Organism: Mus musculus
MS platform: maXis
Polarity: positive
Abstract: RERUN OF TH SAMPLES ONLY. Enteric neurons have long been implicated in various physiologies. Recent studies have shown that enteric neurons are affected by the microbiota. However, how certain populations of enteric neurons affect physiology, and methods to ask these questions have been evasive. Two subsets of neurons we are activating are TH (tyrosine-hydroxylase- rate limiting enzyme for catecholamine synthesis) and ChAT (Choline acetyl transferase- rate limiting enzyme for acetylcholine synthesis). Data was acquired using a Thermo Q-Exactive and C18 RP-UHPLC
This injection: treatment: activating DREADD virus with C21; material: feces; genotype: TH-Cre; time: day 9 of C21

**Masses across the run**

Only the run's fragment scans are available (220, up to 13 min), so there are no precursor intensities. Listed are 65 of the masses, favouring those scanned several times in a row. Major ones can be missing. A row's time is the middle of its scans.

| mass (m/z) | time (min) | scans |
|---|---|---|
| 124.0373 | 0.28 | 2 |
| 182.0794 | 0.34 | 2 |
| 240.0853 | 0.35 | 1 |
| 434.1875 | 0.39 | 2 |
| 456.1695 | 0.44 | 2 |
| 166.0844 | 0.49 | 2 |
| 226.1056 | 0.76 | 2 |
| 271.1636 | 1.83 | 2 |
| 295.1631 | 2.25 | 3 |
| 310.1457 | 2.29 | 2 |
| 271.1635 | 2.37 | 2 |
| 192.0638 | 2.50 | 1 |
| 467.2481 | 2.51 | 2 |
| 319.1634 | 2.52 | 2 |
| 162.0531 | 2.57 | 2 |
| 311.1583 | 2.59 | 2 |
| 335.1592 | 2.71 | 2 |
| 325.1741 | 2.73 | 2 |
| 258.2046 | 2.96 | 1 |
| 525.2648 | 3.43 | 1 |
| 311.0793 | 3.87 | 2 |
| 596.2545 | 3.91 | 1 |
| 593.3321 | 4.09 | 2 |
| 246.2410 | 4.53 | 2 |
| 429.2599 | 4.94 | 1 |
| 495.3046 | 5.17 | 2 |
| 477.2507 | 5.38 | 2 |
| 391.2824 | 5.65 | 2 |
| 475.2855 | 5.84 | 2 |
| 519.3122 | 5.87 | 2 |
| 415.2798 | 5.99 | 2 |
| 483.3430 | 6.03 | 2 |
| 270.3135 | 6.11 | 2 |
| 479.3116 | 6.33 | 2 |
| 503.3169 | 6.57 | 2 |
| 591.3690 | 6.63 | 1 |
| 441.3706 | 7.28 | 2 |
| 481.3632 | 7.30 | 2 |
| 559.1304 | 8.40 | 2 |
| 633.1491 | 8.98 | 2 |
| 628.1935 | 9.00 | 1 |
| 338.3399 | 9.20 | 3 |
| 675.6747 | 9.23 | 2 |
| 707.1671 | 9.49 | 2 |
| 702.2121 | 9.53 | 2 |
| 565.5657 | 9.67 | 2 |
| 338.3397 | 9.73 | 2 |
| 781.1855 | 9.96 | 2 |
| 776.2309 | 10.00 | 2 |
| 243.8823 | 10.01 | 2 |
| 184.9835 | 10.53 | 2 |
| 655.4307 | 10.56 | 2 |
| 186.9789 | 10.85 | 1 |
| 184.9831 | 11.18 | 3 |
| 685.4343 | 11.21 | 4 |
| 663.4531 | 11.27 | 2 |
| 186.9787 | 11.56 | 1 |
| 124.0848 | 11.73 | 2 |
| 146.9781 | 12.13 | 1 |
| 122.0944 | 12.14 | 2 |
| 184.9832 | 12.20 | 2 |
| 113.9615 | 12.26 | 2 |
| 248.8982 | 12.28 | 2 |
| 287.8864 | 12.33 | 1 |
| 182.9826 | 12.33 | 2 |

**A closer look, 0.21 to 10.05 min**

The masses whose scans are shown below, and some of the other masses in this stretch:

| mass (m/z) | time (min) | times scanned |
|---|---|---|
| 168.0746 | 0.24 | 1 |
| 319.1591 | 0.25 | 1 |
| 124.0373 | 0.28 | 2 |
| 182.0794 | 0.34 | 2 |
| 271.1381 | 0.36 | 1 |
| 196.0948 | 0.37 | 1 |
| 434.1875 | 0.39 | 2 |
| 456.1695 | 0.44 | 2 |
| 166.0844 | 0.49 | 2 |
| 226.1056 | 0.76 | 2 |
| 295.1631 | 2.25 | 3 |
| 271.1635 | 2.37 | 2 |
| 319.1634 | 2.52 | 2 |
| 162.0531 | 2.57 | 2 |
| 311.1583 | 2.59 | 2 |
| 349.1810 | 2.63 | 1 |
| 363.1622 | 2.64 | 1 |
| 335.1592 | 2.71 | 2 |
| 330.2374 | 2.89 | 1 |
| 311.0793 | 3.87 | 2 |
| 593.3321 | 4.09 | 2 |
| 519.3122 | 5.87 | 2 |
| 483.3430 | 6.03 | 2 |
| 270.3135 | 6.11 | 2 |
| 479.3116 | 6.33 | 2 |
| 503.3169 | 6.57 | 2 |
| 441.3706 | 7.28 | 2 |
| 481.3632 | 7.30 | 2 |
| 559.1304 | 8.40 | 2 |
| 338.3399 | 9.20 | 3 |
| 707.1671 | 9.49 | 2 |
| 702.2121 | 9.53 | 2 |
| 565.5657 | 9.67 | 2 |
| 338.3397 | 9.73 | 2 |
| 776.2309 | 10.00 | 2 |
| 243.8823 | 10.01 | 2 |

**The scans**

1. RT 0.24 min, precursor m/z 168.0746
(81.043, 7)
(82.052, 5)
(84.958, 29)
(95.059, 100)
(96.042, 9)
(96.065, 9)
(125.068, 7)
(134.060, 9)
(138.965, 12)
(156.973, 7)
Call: Small ions: 95.059 C5H7N2+, 81.043 C4H5N2+. Formula: undetermined. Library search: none.

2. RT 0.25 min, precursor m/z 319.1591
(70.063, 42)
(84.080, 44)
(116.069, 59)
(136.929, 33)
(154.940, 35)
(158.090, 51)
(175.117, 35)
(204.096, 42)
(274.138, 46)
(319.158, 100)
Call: Tentative formulas, best first: C12H23N4O6+, score 0.71. The first would be C12H22N4O6 as [M+H]+. Under C12H23N4O6+: assigned ions: 274.138 C11H20N3O5+, 204.096 C7H14N3O4+, 175.117 C6H15N4O2+, 158.090 C6H12N3O2+, 116.069 C5H10NO2+, 84.080 C5H10N+. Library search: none.

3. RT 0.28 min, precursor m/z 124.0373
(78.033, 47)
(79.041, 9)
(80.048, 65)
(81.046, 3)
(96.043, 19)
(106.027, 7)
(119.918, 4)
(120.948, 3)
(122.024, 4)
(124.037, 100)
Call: Losses from the precursor: H2O to 106.027, CO2 to 80.048, CH2O2 to 78.033. Small ions: 96.043 C5H6NO+, 80.048 C5H6N+, 78.033 C5H4N+. Formula: undetermined. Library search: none.

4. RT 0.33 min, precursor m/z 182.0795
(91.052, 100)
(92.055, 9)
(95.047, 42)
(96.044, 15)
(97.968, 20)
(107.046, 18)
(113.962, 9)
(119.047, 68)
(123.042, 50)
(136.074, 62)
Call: Likely Tyrosine, NC(Cc1ccc(O)cc1)C(=O)O (C9H11NO3, [M+H]+). This scan alone may not settle the call. (p = 0.83).
Structure candidates for C9H11NO3 [M+H]+, most likely first: Tyrosine, NC(Cc1ccc(O)cc1)C(=O)O 83% | not listed 17%
Peak formulas, by exact mass: 91.052 = C7H7+ benzyl/tropylium | 95.047 = C6H7O+ from *c1ccc(O)cc1 | 119.047 = C8H7O+ | 123.042 = C7H7O2+ | 136.074 = C8H10NO+ tyrosine immonium

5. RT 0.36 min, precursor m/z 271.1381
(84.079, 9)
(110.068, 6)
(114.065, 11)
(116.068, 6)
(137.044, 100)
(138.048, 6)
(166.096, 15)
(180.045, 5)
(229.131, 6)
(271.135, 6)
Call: Ion C11H19N4O4+, likely [M+H]+ of C11H18N4O4; structure open. This scan alone may not settle the call. (p = 0.87).
Structure candidates for C11H18N4O4 [M+H]+, most likely first: CC(=O)NC(CCCNc1nc(O)c(C)[nH]1)C(=O)O 40% | not listed 60%
Peak formulas, by exact mass: 114.065 = C4H8N3O+ | 137.044 = C5H5N4O+ | 166.096 = C8H12N3O+ | 271.135 = C11H19N4O4+ precursor

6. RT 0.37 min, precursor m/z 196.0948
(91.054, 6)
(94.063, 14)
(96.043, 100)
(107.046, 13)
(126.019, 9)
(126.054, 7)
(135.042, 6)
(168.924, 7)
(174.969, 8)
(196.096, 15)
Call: Ion formula C10H14NO3+; adduct and structure open. This scan alone may not settle the call. (p = 0.97).
Peak formulas, by exact mass: 91.054 = C7H7+ | 94.063 = C6H8N+ | 96.043 = C5H6NO+ | 126.054 = C6H8NO2+ | 135.042 = C8H7O2+ | 196.096 = C10H14NO3+ precursor

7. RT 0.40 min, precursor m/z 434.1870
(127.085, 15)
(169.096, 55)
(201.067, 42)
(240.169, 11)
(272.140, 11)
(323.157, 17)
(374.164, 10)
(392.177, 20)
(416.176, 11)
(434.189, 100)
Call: Losses from the precursor: C2H4O2 to 374.164. Small ions: 169.096 C8H13N2O2+. Formula: undetermined. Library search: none.

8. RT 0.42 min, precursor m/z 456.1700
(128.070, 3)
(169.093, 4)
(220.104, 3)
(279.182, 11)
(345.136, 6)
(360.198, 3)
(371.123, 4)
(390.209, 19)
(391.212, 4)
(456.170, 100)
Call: Small ions: 128.070 C6H10NO2+. Formula: undetermined. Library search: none.

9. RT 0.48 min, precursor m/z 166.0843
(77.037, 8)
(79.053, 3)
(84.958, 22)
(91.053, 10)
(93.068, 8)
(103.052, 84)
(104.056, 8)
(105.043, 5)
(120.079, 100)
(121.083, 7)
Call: Tentative composition C9H12NO2+. This scan alone may not settle the call. (p = 0.66).
Structure candidates for C9H11NO2 [M+H]+, most likely first: Phenylalanine, NC(Cc1ccccc1)C(=O)O 19% | not listed 81%
Peak formulas, by exact mass: 77.037 = C6H5+ | 91.053 = C7H7+ | 93.068 = C7H9+ | 103.052 = C8H7+ | 120.079 = C8H10N+

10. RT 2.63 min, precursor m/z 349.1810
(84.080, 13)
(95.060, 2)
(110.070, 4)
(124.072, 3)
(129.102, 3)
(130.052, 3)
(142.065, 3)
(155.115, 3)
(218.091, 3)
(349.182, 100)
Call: Small ions: 129.102 C6H13N2O+, 110.070 C5H8N3+, 95.060 C5H7N2+, 84.080 C5H10N+. Commonly read as 110.070 (histidine immonium), 84.080 (lysine or pipecolate immonium), though other structures fit. Formula: undetermined. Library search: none.

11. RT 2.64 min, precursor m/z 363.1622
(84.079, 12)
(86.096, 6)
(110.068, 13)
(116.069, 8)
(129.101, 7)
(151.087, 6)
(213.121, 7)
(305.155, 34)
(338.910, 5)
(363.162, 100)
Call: Small ions: 129.101 C6H13N2O+, 116.069 C5H10NO2+, 86.096 C5H12N+, 84.079 C5H10N+. Commonly read as 86.096 (leucine or isoleucine immonium), 84.079 (lysine or pipecolate immonium), though other structures fit. Formula: undetermined. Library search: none.

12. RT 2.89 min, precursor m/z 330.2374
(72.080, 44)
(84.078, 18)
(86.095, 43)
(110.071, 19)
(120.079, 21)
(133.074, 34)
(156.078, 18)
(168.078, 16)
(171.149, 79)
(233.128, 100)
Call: Small ions: 120.079 C8H10N+, 86.095 C5H12N+, 72.080 C4H10N+. Commonly read as 120.079 (phenylalanine immonium), 86.095 (leucine or isoleucine immonium), though other structures fit. Formula: undetermined. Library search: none.

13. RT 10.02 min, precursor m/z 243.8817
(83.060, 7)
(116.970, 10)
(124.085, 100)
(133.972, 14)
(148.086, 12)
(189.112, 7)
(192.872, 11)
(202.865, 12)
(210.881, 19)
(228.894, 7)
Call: Formula: undetermined. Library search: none.

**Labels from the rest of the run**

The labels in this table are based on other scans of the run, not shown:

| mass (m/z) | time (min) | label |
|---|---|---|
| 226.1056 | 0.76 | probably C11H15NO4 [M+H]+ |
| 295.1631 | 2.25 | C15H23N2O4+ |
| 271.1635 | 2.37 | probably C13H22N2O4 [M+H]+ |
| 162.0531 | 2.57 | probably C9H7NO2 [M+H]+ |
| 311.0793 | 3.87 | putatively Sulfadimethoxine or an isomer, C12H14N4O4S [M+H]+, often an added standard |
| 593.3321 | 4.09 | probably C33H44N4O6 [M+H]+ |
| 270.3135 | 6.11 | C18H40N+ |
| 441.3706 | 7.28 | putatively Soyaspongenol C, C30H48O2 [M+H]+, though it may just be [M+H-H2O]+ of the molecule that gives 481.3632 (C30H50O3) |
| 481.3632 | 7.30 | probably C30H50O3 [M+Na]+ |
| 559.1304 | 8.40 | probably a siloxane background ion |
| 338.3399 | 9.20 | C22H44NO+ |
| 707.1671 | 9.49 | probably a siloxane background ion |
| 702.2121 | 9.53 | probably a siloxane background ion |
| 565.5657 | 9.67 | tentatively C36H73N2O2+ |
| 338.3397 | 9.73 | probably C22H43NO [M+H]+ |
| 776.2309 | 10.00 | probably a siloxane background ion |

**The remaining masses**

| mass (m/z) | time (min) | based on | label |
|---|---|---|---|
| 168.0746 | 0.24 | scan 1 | not assigned |
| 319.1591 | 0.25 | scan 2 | not assigned |
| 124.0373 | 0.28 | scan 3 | not assigned |
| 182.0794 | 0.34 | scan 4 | likely Tyrosine, C9H11NO3 [M+H]+ |
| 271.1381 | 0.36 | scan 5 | probably C11H18N4O4 [M+H]+ |
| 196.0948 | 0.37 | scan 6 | probably C10H14NO3+ |
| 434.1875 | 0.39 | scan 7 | not assigned |
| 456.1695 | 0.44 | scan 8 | not assigned |
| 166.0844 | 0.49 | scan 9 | tentatively C9H12NO2+ |
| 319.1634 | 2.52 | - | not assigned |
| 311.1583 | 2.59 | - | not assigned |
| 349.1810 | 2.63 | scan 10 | not assigned |
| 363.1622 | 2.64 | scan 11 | not assigned |
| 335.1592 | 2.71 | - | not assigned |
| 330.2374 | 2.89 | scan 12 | not assigned |
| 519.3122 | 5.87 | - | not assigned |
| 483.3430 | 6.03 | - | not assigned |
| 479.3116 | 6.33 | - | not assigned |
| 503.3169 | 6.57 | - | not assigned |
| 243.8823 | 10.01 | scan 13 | not assigned |